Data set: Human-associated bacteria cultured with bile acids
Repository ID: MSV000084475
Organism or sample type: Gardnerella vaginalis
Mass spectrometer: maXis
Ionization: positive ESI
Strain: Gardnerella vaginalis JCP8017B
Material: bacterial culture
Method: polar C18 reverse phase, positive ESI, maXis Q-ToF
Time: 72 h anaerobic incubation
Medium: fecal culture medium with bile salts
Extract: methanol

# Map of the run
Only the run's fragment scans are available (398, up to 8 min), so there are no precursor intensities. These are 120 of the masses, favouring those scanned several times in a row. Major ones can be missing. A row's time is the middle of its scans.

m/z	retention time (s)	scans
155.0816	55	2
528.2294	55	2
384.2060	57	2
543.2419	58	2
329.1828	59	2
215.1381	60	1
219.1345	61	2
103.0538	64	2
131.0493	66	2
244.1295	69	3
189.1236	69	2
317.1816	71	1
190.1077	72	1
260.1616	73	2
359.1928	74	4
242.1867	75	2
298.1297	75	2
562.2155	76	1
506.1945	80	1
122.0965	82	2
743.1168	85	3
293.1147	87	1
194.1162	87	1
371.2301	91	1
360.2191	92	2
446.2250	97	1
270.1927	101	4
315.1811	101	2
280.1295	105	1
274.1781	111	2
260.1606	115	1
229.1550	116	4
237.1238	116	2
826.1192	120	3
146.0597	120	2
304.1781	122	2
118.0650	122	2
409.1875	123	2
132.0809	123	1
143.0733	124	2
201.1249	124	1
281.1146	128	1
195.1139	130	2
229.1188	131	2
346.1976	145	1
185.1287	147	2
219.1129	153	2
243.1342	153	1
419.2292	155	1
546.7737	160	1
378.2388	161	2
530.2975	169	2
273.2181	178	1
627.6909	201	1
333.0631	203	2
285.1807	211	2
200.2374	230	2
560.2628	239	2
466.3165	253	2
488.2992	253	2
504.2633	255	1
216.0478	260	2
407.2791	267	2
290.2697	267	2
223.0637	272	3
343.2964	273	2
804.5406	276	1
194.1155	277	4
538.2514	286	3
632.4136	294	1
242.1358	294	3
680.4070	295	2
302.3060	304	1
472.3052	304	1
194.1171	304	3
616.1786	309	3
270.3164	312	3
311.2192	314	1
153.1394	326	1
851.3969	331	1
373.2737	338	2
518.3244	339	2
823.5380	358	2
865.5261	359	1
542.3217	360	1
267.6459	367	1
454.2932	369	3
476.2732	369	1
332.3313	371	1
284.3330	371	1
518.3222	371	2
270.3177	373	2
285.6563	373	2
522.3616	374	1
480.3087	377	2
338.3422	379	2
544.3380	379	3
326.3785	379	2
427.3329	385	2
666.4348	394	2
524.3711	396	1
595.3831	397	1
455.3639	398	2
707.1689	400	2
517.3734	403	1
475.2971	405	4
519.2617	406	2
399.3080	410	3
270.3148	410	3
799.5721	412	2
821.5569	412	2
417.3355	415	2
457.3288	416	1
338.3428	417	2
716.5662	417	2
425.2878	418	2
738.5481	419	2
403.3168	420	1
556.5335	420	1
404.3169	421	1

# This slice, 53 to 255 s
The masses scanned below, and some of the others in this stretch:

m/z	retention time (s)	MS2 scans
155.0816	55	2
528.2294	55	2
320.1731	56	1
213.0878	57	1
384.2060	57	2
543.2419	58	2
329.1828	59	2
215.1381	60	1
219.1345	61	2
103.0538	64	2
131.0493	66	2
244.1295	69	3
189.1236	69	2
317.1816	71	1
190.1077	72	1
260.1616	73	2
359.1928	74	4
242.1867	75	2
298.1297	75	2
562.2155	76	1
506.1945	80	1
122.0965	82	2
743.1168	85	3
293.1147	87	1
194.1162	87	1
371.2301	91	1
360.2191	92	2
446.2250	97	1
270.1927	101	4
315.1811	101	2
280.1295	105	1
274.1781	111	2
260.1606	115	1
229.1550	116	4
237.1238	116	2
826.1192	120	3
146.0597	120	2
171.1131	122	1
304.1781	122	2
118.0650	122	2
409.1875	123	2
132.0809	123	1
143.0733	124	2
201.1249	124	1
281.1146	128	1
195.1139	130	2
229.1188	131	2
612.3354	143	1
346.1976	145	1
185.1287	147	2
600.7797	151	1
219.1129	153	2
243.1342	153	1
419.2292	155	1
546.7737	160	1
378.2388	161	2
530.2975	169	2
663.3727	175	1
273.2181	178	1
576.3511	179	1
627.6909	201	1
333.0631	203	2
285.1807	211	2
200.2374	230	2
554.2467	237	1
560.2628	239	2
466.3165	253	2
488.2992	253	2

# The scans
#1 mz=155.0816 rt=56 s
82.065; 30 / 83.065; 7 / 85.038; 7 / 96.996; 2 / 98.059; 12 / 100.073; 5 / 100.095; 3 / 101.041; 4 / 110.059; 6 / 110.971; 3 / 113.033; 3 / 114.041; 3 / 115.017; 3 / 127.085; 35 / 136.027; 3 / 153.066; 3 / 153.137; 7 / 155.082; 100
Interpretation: The ion is C7H11N2O2+. A better scan would help confirm this.

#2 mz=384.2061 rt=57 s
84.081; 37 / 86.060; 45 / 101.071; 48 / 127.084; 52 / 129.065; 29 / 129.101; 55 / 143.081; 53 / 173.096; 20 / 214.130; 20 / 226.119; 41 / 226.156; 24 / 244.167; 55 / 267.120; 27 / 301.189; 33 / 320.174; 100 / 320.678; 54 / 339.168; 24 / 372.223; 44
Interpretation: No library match. No formula scored well. Small ions: 143.081 C6H11N2O2+, 101.071 C4H9N2O+, 86.060 C4H8NO+, 84.081 C5H10N+. Possible markers: 84.081 (lysine or pipecolate immonium).

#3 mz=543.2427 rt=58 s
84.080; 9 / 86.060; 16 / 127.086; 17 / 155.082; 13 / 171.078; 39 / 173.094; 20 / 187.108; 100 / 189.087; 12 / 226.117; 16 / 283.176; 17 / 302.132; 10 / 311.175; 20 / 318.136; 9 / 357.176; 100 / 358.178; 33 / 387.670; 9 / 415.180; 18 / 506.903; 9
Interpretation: Ion formula probably C22H35N6O10+. A better scan would help confirm this. (p = 0.69)

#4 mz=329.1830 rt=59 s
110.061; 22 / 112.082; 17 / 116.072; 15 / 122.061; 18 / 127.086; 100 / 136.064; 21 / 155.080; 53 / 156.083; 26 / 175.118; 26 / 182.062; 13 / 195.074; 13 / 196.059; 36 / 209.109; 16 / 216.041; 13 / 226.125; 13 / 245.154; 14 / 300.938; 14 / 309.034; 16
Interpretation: Ion formula probably C14H25N4O5+. A better scan would help confirm this.

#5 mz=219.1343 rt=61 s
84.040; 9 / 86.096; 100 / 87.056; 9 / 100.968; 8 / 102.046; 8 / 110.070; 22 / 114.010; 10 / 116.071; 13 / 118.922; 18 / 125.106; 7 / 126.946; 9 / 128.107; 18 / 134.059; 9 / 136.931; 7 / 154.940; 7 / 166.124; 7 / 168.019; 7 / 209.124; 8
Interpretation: Peaks explained: 128.107 C7H14NO+, 116.071 C5H10NO2+, 86.096 C5H12N+. Likely formula C9H18N2O4 ([M+H]+, ion C9H19N2O4+). (p = 0.80) Likely class: Carboxylic acids and derivatives.

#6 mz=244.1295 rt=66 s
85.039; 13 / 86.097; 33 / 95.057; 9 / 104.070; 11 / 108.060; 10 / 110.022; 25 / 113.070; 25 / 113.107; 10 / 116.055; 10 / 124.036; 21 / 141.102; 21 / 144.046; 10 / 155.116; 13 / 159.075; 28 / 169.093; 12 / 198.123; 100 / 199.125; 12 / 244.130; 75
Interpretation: Fragment formulas: 198.123 C9H16N3O2+, 141.102 C7H13N2O+, 86.097 C5H12N+. Ion formula probably C10H18N3O4+. (p = 0.53).
Ranked candidates for C10H17N3O4 [M+H]+: 5-(4-carbamoylpiperazin-1-yl)-5-oxopentanoic acid, NC(=O)N1CCN(C(=O)CCCC(=O)O)CC1 (0.05); CC(O)C1NC(=O)CNC(=O)C(C)(C)NC1=O (in silico) (0.04); 2-amino-3-(2,3-dioxo-4-propylpiperazin-1-yl)propanoic acid, CCCN1CCN(CC(N)C(=O)O)C(=O)C1=O (0.03); something else (0.88)

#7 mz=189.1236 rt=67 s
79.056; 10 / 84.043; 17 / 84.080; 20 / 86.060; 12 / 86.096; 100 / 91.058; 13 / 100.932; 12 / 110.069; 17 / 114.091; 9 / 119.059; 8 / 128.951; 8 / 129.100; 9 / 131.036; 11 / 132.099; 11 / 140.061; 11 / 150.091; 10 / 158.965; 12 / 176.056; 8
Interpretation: Assigned product ions: 114.091 C6H12NO+, 86.096 C5H12N+, 86.060 C4H8NO+, 84.080 C5H10N+. Likely formula C8H16N2O3 ([M+H]+, ion C8H17N2O3+). (p = 0.85)

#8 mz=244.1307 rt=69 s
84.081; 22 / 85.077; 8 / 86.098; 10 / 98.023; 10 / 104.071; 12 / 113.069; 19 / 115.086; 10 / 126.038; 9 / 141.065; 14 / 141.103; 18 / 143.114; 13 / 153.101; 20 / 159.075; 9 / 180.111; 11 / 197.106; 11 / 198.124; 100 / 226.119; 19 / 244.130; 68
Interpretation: Ion formula probably C10H18N3O4+. A better scan would help confirm this. (p = 0.73)

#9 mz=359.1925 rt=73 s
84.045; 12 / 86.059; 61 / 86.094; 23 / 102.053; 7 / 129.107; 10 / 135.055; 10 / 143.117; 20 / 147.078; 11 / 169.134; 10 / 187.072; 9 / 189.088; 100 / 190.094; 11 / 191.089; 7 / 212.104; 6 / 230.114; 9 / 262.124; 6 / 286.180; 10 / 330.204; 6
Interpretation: Ion formula probably C15H27N4O6+. A better scan would help confirm this. (p = 0.78).
Ranked candidates for C15H26N4O6 [M+H]+: CCC(C)C(NC(=O)CNC(=O)CNC(=O)C(C)NC(C)=O)C(=O)O (in silico) (0.08); COC(=O)C(C)NC(=O)C(C)NC(=O)C(C)NC(=O)C(C)NC(C)=O (0.03); something else (0.89)

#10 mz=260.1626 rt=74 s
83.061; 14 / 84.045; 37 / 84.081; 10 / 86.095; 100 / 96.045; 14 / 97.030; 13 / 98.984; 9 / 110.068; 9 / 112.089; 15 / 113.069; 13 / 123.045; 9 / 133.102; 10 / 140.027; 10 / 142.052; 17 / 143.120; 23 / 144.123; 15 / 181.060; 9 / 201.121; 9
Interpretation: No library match. No formula scored well. Small ions: 133.102 C10H13+, 96.045 C5H6NO+, 84.081 C5H10N+, 84.045 C4H6NO+. Possible markers: 84.045 (glutamate or glutamine fragment).

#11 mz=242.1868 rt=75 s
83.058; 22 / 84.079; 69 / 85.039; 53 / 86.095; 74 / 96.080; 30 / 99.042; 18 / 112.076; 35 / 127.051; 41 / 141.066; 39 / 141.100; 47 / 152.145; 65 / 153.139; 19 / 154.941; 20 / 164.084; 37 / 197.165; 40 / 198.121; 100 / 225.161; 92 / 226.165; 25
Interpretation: Ion formula probably C12H24N3O2+. A better scan would help confirm this.

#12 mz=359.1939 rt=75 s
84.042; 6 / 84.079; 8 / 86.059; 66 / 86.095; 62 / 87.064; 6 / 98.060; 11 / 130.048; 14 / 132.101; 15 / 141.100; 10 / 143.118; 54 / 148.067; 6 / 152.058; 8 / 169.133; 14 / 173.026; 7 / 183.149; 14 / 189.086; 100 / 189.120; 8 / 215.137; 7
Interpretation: Ion formula probably C15H27N4O6+. A better scan would help confirm this. (p = 0.77).
Ranked candidates for C15H26N4O6 [M+H]+: CCC(C)C(NC(=O)CNC(=O)CNC(=O)C(C)NC(C)=O)C(=O)O (in silico) (0.08); COC(=O)C(C)NC(=O)C(C)NC(=O)C(C)NC(=O)C(C)NC(C)=O (0.03); something else (0.89)

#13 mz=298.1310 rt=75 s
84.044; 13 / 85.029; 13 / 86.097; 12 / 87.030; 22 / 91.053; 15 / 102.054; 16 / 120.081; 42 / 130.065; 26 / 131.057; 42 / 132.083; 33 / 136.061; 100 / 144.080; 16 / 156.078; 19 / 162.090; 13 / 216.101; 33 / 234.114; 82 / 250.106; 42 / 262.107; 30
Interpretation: Fragment formulas: 262.107 C14H16NO4+, 250.106 C13H16NO4+, 234.114 C13H16NO3+, 216.101 C13H14NO2+, 136.061 C4H10NO4+, 120.081 C8H10N+. Likely formula C14H19NO6 ([M+H]+, ion C14H20NO6+). (p = 0.87).
Ranked candidates for C14H19NO6 [M+H]+: O=C(O)C(Cc1ccccc1)NCC(=O)C(O)C(O)CO (0.21); O=C(O)C(Cc1ccccc1)NCC1(O)OCC(O)C1O (0.10); O=CC(NC(Cc1ccccc1)C(=O)O)C(O)C(O)CO (in silico) (0.03); something else (0.66)

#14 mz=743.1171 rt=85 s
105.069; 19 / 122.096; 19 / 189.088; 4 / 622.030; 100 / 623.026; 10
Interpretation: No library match. No formula scored well. Small ions: 122.096 C8H12N+, 105.069 C8H9+.

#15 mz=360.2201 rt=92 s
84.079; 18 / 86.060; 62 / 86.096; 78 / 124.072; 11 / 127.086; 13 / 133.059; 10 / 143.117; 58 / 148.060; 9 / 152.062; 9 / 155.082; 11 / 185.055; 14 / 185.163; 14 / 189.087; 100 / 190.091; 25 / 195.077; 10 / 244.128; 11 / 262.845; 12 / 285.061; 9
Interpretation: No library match. No formula scored well. Small ions: 86.096 C5H12N+, 86.060 C4H8NO+. Possible markers: 86.096 (leucine or isoleucine immonium).

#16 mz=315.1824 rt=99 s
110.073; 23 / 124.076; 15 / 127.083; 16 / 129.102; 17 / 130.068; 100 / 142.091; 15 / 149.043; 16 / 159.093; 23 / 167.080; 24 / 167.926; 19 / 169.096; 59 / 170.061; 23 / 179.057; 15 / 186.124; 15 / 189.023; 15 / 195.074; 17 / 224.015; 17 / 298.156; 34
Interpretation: Ion formula probably C17H23N4O2+. A better scan would help confirm this.

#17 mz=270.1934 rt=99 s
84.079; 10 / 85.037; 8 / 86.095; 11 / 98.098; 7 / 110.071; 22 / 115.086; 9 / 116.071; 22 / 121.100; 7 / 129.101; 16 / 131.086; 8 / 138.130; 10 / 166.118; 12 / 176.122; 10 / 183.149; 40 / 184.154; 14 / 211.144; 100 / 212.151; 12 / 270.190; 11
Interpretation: Peaks explained: 211.144 C11H19N2O2+, 183.149 C10H19N2O+, 116.071 C5H10NO2+. Ion formula probably C12H24N5O2+. (p = 0.64).
Ranked candidates for C12H23N5O2 [M+H]+: cyclo(L-Leu-Arg), CC(C)CC1NC(=O)C(CCCNC(=N)N)NC1=O (0.39); CCC(C)C1NC(=O)C(CCCNC(=N)N)NC1=O (in silico) (0.04); something else (0.57)

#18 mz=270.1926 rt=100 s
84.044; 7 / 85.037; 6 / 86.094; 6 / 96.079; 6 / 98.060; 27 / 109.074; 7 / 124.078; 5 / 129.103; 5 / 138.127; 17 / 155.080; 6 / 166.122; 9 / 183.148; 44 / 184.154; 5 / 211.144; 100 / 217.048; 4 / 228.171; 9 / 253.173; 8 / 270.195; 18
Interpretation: Assigned product ions: 211.144 C11H19N2O2+, 183.148 C10H19N2O+. Tentatively cyclo(L-Leu-Arg), CC(C)CC1NC(=O)C(CCCNC(=N)N)NC1=O or a related isomer (C12H23N5O2, [M+H]+). (p = 0.51). Likely class: Carboxylic acids and derivatives.
Ranked candidates for C12H23N5O2 [M+H]+: cyclo(L-Leu-Arg), CC(C)CC1NC(=O)C(CCCNC(=N)N)NC1=O (0.44); CCC(C)C1NC(=O)C(CCCNC(=N)N)NC1=O (in silico) (0.07); something else (0.49)

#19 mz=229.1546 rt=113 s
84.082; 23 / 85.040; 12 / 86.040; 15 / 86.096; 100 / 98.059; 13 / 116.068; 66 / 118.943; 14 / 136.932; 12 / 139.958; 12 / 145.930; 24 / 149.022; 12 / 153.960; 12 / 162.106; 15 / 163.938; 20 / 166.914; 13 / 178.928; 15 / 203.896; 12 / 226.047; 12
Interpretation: Assigned ions: 98.059 C5H8NO+, 86.096 C5H12N+, 85.040 C3H5N2O+, 84.082 C5H10N+. Likely formula C11H20N2O3 ([M+H]+, ion C11H21N2O3+). Some main peaks are unassigned, so the spectrum may be mixed.

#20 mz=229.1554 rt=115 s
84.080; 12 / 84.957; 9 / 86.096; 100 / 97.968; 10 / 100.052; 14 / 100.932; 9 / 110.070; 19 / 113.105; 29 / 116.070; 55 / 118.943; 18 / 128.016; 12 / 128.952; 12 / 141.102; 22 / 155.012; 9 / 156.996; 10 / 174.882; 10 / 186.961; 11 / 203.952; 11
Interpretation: Fragments: 141.102 C7H13N2O+, 116.070 C5H10NO2+, 86.096 C5H12N+, 84.080 C5H10N+. Ion formula probably C11H21N2O3+. (p = 0.83) Likely class: Carboxylic acids and derivatives.

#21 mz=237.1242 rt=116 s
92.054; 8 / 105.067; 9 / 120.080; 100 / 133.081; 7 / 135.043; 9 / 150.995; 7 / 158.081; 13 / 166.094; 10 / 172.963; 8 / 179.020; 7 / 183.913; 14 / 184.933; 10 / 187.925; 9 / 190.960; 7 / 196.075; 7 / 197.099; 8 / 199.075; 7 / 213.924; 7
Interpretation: Fragments: 158.081 C7H12NO3+, 120.080 C8H10N+. Likely formula C12H16N2O3 ([M+H]+, ion C12H17N2O3+). (p = 0.81) Likely class: Carboxylic acids and derivatives.

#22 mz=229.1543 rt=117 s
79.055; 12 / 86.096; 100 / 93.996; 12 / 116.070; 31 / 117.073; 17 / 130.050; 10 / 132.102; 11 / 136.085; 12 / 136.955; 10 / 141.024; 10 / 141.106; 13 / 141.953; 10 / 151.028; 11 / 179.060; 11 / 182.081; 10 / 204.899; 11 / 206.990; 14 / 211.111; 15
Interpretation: Likely formula C11H20N2O3 ([M+H]+, ion C11H21N2O3+). (p = 0.79) Likely class: Carboxylic acids and derivatives. A better scan would help confirm this.

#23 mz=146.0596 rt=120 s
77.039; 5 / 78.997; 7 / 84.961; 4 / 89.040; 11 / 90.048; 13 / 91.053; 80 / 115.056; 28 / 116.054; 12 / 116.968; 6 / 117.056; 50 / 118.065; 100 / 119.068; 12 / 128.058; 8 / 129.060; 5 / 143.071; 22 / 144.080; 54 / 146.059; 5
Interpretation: The ion is C9H8NO+. A better scan would help confirm this. (p = 0.94)

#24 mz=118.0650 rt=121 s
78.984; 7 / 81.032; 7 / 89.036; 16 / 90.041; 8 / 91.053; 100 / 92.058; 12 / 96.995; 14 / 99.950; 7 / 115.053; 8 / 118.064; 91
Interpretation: The ion is C8H8N+. A better scan would help confirm this.

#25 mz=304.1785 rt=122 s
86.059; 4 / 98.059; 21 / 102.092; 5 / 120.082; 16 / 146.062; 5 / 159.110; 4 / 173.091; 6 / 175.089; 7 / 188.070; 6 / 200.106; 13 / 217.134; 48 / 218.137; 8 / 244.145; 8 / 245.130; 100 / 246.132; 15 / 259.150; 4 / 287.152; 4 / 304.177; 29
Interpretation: [M+H]+ of C15H21N5O2; probably N=C(N)NCCCC1NC(=O)C(Cc2ccccc2)NC1=O or a near isomer. (p = 0.72)

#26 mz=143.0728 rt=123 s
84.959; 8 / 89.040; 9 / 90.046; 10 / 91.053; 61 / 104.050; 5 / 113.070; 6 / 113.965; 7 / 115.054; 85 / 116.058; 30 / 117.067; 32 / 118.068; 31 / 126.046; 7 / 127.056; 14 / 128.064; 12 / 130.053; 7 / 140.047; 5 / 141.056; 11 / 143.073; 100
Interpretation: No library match. No formula scored well. Losses from the precursor: 3 H2O to 89.040. Small ions: 115.054 C9H7+, 104.050 C7H6N+.

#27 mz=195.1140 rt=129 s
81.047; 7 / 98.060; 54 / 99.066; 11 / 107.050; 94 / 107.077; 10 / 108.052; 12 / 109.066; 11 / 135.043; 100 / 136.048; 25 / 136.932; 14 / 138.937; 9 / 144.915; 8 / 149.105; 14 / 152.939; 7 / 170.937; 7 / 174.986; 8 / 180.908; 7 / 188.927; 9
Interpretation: The ion is C10H15N2O2+. A better scan would help confirm this.

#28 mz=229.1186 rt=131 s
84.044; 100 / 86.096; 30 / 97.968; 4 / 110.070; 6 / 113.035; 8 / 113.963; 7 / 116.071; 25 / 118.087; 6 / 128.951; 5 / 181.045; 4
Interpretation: Fragments: 116.071 C5H10NO2+, 113.035 C4H5N2O2+, 86.096 C5H12N+, 84.044 C4H6NO+. Likely formula C10H16N2O4 ([M+H]+, ion C10H17N2O4+). (p = 0.79)

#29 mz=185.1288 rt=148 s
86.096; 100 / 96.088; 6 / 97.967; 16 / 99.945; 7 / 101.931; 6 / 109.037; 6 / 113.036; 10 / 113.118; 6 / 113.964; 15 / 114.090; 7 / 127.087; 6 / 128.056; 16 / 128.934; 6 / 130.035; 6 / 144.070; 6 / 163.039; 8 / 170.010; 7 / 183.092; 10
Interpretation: Assigned product ions: 127.087 C6H11N2O+, 114.090 C6H12NO+, 86.096 C5H12N+. Likely formula C9H16N2O2 ([M+H]+, ion C9H17N2O2+). (p = 0.72) Likely class: Carboxylic acids and derivatives.

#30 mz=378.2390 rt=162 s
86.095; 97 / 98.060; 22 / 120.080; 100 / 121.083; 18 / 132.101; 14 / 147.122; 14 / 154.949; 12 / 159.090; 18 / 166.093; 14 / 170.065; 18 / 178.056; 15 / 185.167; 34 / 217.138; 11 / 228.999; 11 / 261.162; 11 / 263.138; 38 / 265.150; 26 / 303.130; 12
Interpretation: Fragment formulas: 263.138 C14H19N2O3+, 120.080 C8H10N+, 86.095 C5H12N+. Likely formula C20H31N3O4 ([M+H]+, ion C20H32N3O4+). (p = 0.79).
Ranked candidates for C20H31N3O4 [M+H]+: Leu-Val-Phe, CC(C)CC(N)C(=O)NC(C(=O)NC(Cc1ccccc1)C(=O)O)C(C)C (0.22); Ile-Val-Phe, CCC(C)C(N)C(=O)NC(C(=O)NC(Cc1ccccc1)C(=O)O)C(C)C (0.05); Leu-Phe-Val, CC(C)CC(N)C(=O)NC(Cc1ccccc1)C(=O)NC(C(=O)O)C(C)C (0.04); something else (0.69)

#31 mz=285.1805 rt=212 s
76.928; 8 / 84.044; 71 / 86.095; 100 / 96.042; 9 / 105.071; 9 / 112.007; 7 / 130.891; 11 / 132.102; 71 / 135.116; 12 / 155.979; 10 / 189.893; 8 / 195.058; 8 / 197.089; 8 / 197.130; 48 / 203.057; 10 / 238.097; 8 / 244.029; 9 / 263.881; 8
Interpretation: Ion formula probably C14H25N2O4+.

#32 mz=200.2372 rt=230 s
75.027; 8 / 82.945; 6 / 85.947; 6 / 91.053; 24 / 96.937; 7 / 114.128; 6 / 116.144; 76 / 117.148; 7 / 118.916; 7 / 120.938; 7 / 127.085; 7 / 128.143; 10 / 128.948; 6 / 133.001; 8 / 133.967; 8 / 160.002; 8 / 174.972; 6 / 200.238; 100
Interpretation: Fragments: 128.143 C8H18N+, 116.144 C7H18N+. Ion formula probably C13H30N+. (p = 0.90)

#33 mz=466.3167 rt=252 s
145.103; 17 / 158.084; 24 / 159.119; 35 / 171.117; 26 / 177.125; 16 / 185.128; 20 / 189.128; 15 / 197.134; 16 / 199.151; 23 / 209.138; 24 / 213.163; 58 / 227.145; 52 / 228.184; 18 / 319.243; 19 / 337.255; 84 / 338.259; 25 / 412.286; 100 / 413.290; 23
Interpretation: The ion is C26H44NO6+. A better scan would help confirm this.

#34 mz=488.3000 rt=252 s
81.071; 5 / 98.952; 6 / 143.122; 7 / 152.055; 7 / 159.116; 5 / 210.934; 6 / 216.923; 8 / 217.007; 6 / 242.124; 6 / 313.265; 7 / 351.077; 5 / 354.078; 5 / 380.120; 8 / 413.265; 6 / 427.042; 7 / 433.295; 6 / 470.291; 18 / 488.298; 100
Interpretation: The ion is C26H43NNaO6+. Another ion of the same compound would help confirm this.

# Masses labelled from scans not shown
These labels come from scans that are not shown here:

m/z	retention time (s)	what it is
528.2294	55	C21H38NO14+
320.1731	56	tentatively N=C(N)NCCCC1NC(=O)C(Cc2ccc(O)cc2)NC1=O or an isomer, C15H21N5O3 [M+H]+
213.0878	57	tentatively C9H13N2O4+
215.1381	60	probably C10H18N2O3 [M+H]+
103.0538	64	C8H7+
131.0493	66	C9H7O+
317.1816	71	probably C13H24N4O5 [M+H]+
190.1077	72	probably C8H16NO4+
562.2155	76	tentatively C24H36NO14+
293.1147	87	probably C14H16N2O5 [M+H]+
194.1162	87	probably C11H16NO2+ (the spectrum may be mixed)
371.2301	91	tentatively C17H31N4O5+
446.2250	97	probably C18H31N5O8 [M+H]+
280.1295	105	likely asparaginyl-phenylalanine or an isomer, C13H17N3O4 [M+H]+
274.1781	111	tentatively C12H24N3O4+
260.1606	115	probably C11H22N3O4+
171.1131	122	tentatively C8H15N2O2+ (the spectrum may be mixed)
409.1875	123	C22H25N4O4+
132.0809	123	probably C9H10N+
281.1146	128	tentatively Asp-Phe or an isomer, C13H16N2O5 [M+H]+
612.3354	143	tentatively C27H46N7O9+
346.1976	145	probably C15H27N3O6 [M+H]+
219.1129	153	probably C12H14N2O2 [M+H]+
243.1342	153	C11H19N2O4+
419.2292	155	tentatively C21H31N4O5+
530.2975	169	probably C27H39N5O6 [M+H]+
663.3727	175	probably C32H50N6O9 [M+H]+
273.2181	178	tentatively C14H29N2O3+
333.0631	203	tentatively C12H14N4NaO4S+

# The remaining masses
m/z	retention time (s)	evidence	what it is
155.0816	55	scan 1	probably C7H11N2O2+
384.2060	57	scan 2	unknown
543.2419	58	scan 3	tentatively C22H35N6O10+
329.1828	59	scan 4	tentatively C14H25N4O5+
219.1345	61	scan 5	probably C9H18N2O4 [M+H]+
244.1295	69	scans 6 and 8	tentatively C10H18N3O4+
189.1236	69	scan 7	probably C8H16N2O3 [M+H]+
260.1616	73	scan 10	unknown
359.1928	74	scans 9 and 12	tentatively C15H27N4O6+
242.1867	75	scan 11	tentatively C12H24N3O2+
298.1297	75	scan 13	probably C14H19NO6 [M+H]+
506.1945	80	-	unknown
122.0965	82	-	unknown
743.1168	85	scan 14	unknown
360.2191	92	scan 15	unknown
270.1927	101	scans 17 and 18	tentatively cyclo(L-Leu-Arg) or an isomer, C12H23N5O2 [M+H]+
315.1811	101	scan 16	tentatively C17H23N4O2+
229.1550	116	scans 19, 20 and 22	probably C11H20N2O3 [M+H]+ (the spectrum may be mixed)
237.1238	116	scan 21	probably C12H16N2O3 [M+H]+
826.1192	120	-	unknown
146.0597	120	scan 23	probably C9H8NO+
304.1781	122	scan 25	likely N=C(N)NCCCC1NC(=O)C(Cc2ccccc2)NC1=O or an isomer, C15H21N5O2 [M+H]+
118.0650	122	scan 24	probably C8H8N+
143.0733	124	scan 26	unknown
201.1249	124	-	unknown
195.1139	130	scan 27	probably C10H15N2O2+
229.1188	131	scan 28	probably C10H16N2O4 [M+H]+
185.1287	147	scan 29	probably C9H16N2O2 [M+H]+
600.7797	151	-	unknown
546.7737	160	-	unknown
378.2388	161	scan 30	probably C20H31N3O4 [M+H]+
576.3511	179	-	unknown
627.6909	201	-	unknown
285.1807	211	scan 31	tentatively C14H25N2O4+
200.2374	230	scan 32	tentatively C13H30N+
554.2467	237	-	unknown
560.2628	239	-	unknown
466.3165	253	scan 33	probably C26H44NO6+
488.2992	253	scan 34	probably C26H43NNaO6+